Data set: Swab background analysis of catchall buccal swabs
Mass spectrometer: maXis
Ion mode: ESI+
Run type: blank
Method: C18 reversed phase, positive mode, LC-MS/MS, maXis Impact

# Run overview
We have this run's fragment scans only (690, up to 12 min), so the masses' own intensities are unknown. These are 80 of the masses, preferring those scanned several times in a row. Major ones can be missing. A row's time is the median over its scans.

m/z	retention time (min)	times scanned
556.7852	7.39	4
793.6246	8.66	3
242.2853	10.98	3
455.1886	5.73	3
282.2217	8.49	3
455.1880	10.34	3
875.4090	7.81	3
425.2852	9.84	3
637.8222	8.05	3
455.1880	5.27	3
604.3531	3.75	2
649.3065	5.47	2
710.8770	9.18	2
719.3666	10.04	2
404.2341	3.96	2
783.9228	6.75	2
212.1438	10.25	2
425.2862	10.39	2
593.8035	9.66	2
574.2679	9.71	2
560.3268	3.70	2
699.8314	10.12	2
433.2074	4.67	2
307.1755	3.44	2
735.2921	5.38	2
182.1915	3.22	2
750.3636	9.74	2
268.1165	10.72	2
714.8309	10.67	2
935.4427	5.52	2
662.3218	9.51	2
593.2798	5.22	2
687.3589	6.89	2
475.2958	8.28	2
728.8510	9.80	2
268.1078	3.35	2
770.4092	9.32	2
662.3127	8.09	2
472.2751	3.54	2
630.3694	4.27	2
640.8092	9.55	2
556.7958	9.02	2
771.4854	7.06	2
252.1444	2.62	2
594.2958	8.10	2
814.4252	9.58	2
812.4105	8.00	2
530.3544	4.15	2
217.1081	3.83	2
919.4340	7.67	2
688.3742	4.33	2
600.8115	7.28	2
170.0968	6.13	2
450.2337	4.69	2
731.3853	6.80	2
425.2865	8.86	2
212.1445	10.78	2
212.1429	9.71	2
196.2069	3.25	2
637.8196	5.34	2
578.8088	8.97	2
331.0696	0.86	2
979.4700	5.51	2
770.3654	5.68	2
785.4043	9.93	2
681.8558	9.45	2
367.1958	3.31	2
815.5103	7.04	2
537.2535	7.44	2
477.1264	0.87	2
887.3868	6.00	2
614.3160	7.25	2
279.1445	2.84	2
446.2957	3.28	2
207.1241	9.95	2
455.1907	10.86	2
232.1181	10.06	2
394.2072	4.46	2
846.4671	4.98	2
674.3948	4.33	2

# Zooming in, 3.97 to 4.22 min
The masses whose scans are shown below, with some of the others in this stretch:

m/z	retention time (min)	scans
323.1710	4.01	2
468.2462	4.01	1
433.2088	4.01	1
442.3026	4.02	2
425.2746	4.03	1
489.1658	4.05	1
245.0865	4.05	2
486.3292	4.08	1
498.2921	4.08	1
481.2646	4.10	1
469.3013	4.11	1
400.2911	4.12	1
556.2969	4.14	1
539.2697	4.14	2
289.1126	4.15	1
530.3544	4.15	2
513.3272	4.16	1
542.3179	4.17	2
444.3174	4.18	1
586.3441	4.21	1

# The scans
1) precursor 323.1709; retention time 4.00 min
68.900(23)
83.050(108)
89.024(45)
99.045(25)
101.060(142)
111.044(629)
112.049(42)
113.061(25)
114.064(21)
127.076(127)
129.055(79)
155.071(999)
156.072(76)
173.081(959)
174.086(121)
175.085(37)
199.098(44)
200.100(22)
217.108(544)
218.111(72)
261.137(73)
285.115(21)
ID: Composition C14H27O8+; not identified further. (p = 0.98). Likely class: Fatty Acyls.
Peak formulas, by exact mass:
  83.050: C5H7O+
  89.024: C3H5O3+
  101.060: C5H9O2+
  111.044: C6H7O2+
  127.076: C7H11O2+ (loss of C7H16O6)
  129.055: C6H9O3+ (loss of C8H18O5)
  155.071: C8H11O3+
  173.081: C8H13O4+ (loss of C6H14O4)
  217.108: C10H17O5+ (loss of C4H10O3)

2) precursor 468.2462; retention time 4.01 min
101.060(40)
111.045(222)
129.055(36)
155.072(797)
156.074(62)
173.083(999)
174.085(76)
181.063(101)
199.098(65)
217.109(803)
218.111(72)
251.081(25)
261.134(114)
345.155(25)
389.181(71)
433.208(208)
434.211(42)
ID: C20H38NO11+; most likely C20H34O11 as [M+NH4]+. No structure assigned. (p = 0.97). Likely class: Carboxylic acids and derivatives.
Structure candidates for C20H34O11 [M+NH4]+, most likely first:
  0.07 O=C(O)CCCCC(=O)OCCOCCOCCOCCOC(=O)CCCCC(=O)O
  0.05 O=C(CCCCC(=O)OCCOCCOC(=O)CCCCC(=O)OCCO)OCCO (in silico)
  0.88 none of these
Peak formulas, by exact mass:
  101.060: C5H9O2+
  111.045: C6H7O2+
  155.072: C8H11O3+
  173.083: C8H13O4+
  181.063: C13H9O+
  199.098: C10H15O4+
  217.109: C10H17O5+
  261.134: C12H21O6+
  389.181: C18H29O9+
  433.208: C20H33O10+ (loss of H2O + NH3)

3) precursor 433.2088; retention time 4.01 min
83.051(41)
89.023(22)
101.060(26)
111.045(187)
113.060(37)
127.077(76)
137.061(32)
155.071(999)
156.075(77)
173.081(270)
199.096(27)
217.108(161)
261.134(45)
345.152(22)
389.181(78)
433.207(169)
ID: Appears at about the same time as scan 2, and the two masses fit one molecule, C20H34O11, as [M+NH4]+ there and [M+H-H2O]+ here. Without that clue: Tentatively 1,4,7,14,17,20-hexaoxacyclohexacosane-8,13,21,26-tetrone, O=C1CCCCC(=O)OCCOCCOC(=O)CCCCC(=O)OCCOCCO1 or a related isomer (C20H32O10, [M+H]+). (p = 0.52). Likely class: Carboxylic acids and derivatives.
Structure candidates for C20H32O10 [M+H]+, most likely first:
  0.39 1,4,7,14,17,20-hexaoxacyclohexacosane-8,13,21,26-tetrone, O=C1CCCCC(=O)OCCOCCOC(=O)CCCCC(=O)OCCOCCO1
  0.61 none of these
Peak formulas, by exact mass:
  83.051: C5H7O+
  111.045: C6H7O2+
  127.077: C7H11O2+
  155.071: C8H11O3+
  173.081: C8H13O4+
  217.108: C10H17O5+
  261.134: C12H21O6+ (loss of C8H12O4)
  389.181: C18H29O9+ (loss of C2H4O)
  433.207: C20H33O10+ precursor

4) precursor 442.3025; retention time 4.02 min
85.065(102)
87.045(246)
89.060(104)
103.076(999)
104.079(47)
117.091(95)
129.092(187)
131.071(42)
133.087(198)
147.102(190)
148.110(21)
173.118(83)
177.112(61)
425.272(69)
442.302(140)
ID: C20H44NO9+; most likely C20H40O9 as [M+NH4]+. No structure assigned. (p = 0.91). Likely class: Organooxygen compounds.
Structure candidates for C20H40O9 [M+NH4]+, most likely first:
  0.44 C=CCOCCOCCOCCOCCOCCOCCOCCOCCOC
  0.04 COCCOCCOCCOCCOCCOCCOCCC(=O)OC(C)(C)C
  0.03 C=C(C)OCCOCCOCCOCCOCCOCCOCCOCCOC (in silico)
  0.49 none of these
Peak formulas, by exact mass:
  85.065: C5H9O+
  87.045: C4H7O2+
  89.060: C4H9O2+
  103.076: C5H11O2+
  117.091: C6H13O2+
  129.092: C7H13O2+
  131.071: C6H11O3+
  133.087: C6H13O3+
  147.102: C7H15O3+
  173.118: C9H17O3+
  177.112: C8H17O4+
  425.272: C20H41O9+ (loss of NH3)
  442.302: C20H44NO9+ precursor

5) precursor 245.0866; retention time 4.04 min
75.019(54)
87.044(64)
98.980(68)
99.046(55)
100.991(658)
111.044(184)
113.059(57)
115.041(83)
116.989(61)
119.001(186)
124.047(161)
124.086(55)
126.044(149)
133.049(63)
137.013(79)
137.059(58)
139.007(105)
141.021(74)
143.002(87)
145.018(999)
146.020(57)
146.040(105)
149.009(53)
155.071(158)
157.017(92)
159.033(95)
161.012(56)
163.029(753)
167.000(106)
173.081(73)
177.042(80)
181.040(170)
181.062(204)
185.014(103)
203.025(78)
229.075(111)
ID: Likely calcium adduct ion: CaC8H19N3OS+. (p = 0.58)

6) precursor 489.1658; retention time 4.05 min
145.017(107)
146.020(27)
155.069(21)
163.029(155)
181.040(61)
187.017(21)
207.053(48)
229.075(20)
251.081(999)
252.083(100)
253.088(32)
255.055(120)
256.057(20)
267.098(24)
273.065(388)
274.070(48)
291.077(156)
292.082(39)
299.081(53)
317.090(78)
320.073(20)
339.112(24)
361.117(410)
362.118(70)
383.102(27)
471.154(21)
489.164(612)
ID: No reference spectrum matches. Tentative formulas, best first: C27H25N2O7+ 0.21.

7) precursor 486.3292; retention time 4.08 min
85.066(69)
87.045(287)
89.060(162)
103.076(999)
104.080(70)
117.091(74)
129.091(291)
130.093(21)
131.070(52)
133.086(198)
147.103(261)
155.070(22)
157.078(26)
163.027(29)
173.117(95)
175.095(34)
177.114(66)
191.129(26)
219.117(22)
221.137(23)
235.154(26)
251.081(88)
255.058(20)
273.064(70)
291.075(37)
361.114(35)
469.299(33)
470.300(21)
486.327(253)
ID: Tentatively C=CCOCCOCCOCCOCCOCCOCCOCCOCCOCCOC (C22H44O10, [M+NH4]+). (p = 0.60). Likely class: Organooxygen compounds.
Structure candidates for C22H44O10 [M+NH4]+, most likely first:
  0.60 C=CCOCCOCCOCCOCCOCCOCCOCCOCCOCCOC
  0.40 none of these
Peak formulas, by exact mass:
  85.066: C5H9O+
  87.045: C4H7O2+
  89.060: C4H9O2+
  103.076: C5H11O2+
  117.091: C6H13O2+
  129.091: C7H13O2+
  131.070: C6H11O3+
  133.086: C6H13O3+
  147.103: C7H15O3+
  173.117: C9H17O3+
  177.114: C8H17O4+
  486.327: C22H48NO10+ precursor

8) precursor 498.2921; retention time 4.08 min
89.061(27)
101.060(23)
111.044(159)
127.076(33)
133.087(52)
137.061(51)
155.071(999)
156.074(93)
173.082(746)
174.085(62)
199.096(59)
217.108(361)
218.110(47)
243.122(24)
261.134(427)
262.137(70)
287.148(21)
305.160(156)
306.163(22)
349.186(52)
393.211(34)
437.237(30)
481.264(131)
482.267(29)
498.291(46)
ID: C22H44NO11+; most likely C22H40O11 as [M+NH4]+. No structure assigned. (p = 0.92). Likely class: Carboxylic acids and derivatives.
Peak formulas, by exact mass:
  111.044: C6H7O2+
  133.087: C6H13O3+
  137.061: C8H9O2+
  155.071: C8H11O3+
  173.082: C8H13O4+
  199.096: C10H15O4+
  217.108: C10H17O5+
  261.134: C12H21O6+
  305.160: C14H25O7+ (loss of C8H19NO4)
  349.186: C16H29O8+ (loss of C6H15NO3)
  481.264: C22H41O11+ (loss of NH3)
  498.291: C22H44NO11+ precursor

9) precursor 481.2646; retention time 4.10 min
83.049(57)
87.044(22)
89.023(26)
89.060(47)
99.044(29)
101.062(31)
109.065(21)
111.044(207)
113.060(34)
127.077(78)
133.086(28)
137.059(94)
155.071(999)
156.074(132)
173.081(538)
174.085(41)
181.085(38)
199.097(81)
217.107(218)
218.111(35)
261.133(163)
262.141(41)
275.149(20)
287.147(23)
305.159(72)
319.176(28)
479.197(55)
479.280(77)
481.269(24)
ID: Appears at about the same time as scan 8, and the two masses fit one molecule, C22H40O11, as [M+NH4]+ there and [M+H]+ here. That would make the ion C22H41O11+.
Structure candidates, most likely first:
  0.09 O=C1CCCCC(=O)OCCOCCOCCOCCOCCOCCOCCOCCO1 as [M+H]+ (in silico)
  0.04 O=C(CCCCC(=O)OCCOCCOCCOCCO)OCCOCCOCCOCCO as [M+H-H2O]+
  0.87 none of these
Peak formulas, by exact mass:
  83.049: C5H7O+
  89.060: C4H9O2+
  111.044: C6H7O2+
  127.077: C7H11O2+
  137.059: C8H9O2+
  155.071: C8H11O3+
  173.081: C8H13O4+
  199.097: C10H15O4+
  217.107: C10H17O5+
  261.133: C12H21O6+
  305.159: C14H25O7+ (loss of C8H16O4)
  481.269: C22H41O11+ precursor

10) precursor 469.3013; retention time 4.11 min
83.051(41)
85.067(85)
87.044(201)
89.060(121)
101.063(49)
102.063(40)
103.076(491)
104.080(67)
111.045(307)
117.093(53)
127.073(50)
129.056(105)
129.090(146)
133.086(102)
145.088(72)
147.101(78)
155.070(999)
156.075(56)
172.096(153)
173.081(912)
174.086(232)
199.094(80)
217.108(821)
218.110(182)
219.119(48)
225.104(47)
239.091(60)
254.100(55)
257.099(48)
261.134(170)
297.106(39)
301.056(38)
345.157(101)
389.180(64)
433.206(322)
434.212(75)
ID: Elutes with scan 7, and the two masses fit one molecule, C22H44O10, as [M+NH4]+ there and [M+H]+ here. So this ion is probably C22H45O10+.
Peak formulas, by exact mass:
  83.051: C5H7O+
  85.067: C5H9O+
  87.044: C4H7O2+
  89.060: C4H9O2+
  103.076: C5H11O2+
  111.045: C6H7O2+
  129.056: C6H9O3+
  129.090: C7H13O2+
  133.086: C6H13O3+
  147.101: C7H15O3+
  155.070: C8H11O3+
  173.081: C8H13O4+
  217.108: C10H17O5+
  219.119: C17H15+
  239.091: C12H15O5+

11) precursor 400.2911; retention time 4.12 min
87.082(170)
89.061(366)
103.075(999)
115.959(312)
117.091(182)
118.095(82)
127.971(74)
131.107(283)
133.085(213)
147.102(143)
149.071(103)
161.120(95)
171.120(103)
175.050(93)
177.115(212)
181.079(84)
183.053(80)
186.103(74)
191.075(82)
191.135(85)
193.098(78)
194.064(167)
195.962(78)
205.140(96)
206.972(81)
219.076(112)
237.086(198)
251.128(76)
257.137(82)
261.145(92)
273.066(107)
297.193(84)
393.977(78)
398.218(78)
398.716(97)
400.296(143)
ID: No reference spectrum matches. No formula scored well. Low-mass fragments fit 89.061 C4H9O2+, 87.082 C5H11O+. Commonly read as 89.061 (polyethylene glycol unit), though other structures fit.

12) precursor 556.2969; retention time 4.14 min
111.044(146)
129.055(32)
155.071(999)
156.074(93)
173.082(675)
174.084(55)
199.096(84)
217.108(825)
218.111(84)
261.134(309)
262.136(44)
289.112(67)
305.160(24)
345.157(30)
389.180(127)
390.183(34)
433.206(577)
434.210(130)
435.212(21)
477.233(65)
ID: C24H46NO13+; most likely C24H42O13 as [M+NH4]+. No structure assigned. (p = 0.98). Likely class: Carboxylic acids and derivatives.
Structure candidates for C24H42O13 [M+NH4]+, most likely first:
  0.18 O=C(CCCCC(=O)OCCOCCOC(=O)CCCCC(=O)OCCOCCO)OCCOCCO (in silico)
  0.82 none of these
Peak formulas, by exact mass:
  111.044: C6H7O2+
  155.071: C8H11O3+
  173.082: C8H13O4+
  199.096: C10H15O4+
  217.108: C10H17O5+
  261.134: C12H21O6+
  289.112: C9H21O10+
  477.233: C22H37O11+

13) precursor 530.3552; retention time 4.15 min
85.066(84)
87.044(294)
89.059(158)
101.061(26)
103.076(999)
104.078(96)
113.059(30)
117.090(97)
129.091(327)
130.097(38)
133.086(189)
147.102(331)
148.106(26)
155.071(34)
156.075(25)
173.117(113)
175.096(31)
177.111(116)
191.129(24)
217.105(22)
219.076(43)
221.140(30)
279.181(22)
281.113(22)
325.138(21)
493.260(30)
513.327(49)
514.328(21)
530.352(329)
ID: Tentatively C=CCOCCOCCOCCOCCOCCOCCOCCOCCOCCOCCOC (C24H48O11, [M+NH4]+). (p = 0.52).
Structure candidates for C24H48O11 [M+NH4]+, most likely first:
  0.52 C=CCOCCOCCOCCOCCOCCOCCOCCOCCOCCOCCOC
  0.03 C=COCCCOCCOCCOCCOCCOCCOCCOCCOCCOCCOC
  0.45 none of these
Peak formulas, by exact mass:
  85.066: C5H9O+
  87.044: C4H7O2+
  89.059: C4H9O2+
  103.076: C5H11O2+
  117.090: C6H13O2+
  129.091: C7H13O2+
  133.086: C6H13O3+
  147.102: C7H15O3+
  173.117: C9H17O3+
  177.111: C8H17O4+
  513.327: C24H49O11+ (loss of NH3)
  530.352: C24H52NO11+ precursor

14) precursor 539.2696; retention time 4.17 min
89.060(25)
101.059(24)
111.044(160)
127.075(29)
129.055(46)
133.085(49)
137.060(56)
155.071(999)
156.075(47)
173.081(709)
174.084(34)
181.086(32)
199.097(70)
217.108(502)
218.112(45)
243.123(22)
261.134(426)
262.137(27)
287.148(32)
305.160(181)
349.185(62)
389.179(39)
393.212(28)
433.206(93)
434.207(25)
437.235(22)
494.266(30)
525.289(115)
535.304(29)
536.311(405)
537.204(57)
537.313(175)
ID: Comes out with scan 12, and the two masses fit one molecule, C24H42O13, as [M+NH4]+ there and [M+H]+ here. The ion is then C24H43O13+.
Structure candidates for C24H42O13 [M+H]+, most likely first:
  0.13 O=C(CCCCC(=O)OCCOCCOC(=O)CCCCC(=O)OCCOCCO)OCCOCCO (in silico)
  0.87 none of these
Peak formulas, by exact mass:
  111.044: C6H7O2+
  129.055: C6H9O3+
  133.085: C6H13O3+
  137.060: C8H9O2+
  155.071: C8H11O3+
  173.081: C8H13O4+
  199.097: C10H15O4+
  217.108: C10H17O5+
  261.134: C12H21O6+
  305.160: C14H25O7+
  349.185: C16H29O8+ (loss of C8H14O5)
  433.206: C20H33O10+ (loss of C4H10O3)

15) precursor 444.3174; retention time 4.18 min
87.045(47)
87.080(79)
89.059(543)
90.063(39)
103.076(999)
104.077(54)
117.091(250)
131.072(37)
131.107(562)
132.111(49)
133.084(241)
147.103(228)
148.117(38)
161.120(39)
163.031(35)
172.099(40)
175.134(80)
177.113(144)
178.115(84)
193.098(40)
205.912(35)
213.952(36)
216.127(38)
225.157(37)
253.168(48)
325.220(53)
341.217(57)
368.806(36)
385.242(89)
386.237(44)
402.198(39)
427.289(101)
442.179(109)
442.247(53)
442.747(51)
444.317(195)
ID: C20H46NO9+; most likely C20H42O9 as [M+NH4]+. No structure assigned. (p = 0.96). Likely class: Organooxygen compounds.
Structure candidates for C20H42O9 [M+NH4]+, most likely first:
  0.35 CCCOCCOCCOCCOCCOCCOCCOCCOCCOC
  0.08 COCCOCCOCCOCCOCCOCCOCCOCCOC(C)C
  0.57 none of these
Peak formulas, by exact mass:
  87.045: C4H7O2+
  87.080: C5H11O+
  89.059: C4H9O2+
  103.076: C5H11O2+
  117.091: C6H13O2+
  131.107: C7H15O2+
  133.084: C6H13O3+
  147.103: C7H15O3+
  172.099: C8H14NO3+
  175.134: C9H19O3+
  177.113: C8H17O4+
  253.168: C11H25O6+ (loss of C9H21NO3)
  325.220: C15H33O7+ (loss of C5H13NO2)
  341.217: C15H33O8+ (loss of C5H13NO)
  385.242: C17H37O9+ (loss of C3H9N)
  386.237: C16H36NO9+ (loss of C4H10)
  427.289: C20H43O9+ (loss of NH3)
  444.317: C20H46NO9+ precursor

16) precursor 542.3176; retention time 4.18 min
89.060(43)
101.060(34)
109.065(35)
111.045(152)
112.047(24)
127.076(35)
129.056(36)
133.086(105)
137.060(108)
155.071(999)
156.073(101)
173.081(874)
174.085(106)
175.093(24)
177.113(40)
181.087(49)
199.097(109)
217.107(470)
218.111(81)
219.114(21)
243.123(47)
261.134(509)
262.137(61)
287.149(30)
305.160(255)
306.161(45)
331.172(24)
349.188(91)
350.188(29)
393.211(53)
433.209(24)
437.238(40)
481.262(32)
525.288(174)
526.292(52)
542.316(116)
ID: C24H48NO12+; most likely C24H44O12 as [M+NH4]+. No structure assigned. (p = 0.93). Likely class: Carboxylic acids and derivatives.
Peak formulas, by exact mass:
  89.060: C4H9O2+
  111.045: C6H7O2+
  133.086: C6H13O3+
  137.060: C8H9O2+
  155.071: C8H11O3+
  173.081: C8H13O4+
  181.087: C10H13O3+
  199.097: C10H15O4+
  217.107: C10H17O5+
  243.123: C12H19O5+
  261.134: C12H21O6+
  305.160: C14H25O7+
  349.188: C16H29O8+ (loss of C8H19NO4)
  393.211: C18H33O9+ (loss of C6H15NO3)
  437.238: C20H37O10+ (loss of C4H11NO2)
  525.288: C24H45O12+ (loss of NH3)
  542.316: C24H48NO12+ precursor

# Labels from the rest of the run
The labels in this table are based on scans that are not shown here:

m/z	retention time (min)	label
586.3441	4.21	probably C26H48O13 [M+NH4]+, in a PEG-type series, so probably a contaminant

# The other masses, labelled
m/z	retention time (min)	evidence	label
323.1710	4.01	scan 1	C14H27O8+
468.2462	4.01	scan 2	probably C20H34O11 [M+NH4]+
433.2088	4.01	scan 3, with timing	tentatively 1,4,7,14,17,20-hexaoxacyclohexacosane-8,13,21,26-tetrone or an isomer, C20H32O10 [M+H]+, usually a lab contaminant, though it may just be [M+H-H2O]+ of the molecule that gives 468.2462 (C20H34O11)
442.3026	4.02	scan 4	probably C20H40O9 [M+NH4]+, in a PEG-type series, so probably a contaminant
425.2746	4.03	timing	probably [M+H]+ of the molecule that gives 442.3026 (C20H40O9), in a PEG-type series, so probably a contaminant
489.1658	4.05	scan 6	unassigned
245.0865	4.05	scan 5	probably a calcium adduct ion
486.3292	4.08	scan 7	tentatively C=CCOCCOCCOCCOCCOCCOCCOCCOCCOCCOC, C22H44O10 [M+NH4]+, usually a lab contaminant
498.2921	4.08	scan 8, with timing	probably [M+NH4]+ of the molecule that gives 481.2646 (C22H40O11)
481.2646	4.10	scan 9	probably C22H40O11 [M+H]+
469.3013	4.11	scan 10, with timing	probably [M+H]+ of the molecule that gives 486.3292 (tentatively C=CCOCCOCCOCCOCCOCCOCCOCCOCCOCCOC), usually a lab contaminant
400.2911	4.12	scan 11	unassigned
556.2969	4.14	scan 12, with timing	probably [M+NH4]+ of the molecule that gives 539.2697 (C24H42O13)
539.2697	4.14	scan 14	probably C24H42O13 [M+H]+
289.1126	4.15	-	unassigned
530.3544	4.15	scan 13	tentatively C=CCOCCOCCOCCOCCOCCOCCOCCOCCOCCOCCOC, C24H48O11 [M+NH4]+, usually a lab contaminant
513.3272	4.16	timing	probably [M+H]+ of the molecule that gives 530.3544 (tentatively C=CCOCCOCCOCCOCCOCCOCCOCCOCCOCCOCCOC), usually a lab contaminant
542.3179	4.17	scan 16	probably C24H44O12 [M+NH4]+, in a PEG-type series, so probably a contaminant
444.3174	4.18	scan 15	probably C20H42O9 [M+NH4]+

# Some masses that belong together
- At 4.02 min, 2 masses probably come from one molecule, C20H40O9, in a PEG-type series, so probably a contaminant: 442.3026 [M+NH4]+ and 425.2746 [M+H]+.
- At 4.08 min, 2 masses probably come from one molecule, tentatively C=CCOCCOCCOCCOCCOCCOCCOCCOCCOCCOC (C22H44O10), usually a lab contaminant: 486.3292 [M+NH4]+ and 469.3013 [M+H]+.
- At 4.10 min, 2 masses probably come from one molecule, C22H40O11: 481.2646 [M+H]+ and 498.2921 [M+NH4]+.
- At 4.14 min, 2 masses probably come from one molecule, C24H42O13: 539.2697 [M+H]+ and 556.2969 [M+NH4]+.
- At 4.15 min, 2 masses probably come from one molecule, tentatively C=CCOCCOCCOCCOCCOCCOCCOCCOCCOCCOCCOC (C24H48O11), usually a lab contaminant: 530.3544 [M+NH4]+ and 513.3272 [M+H]+.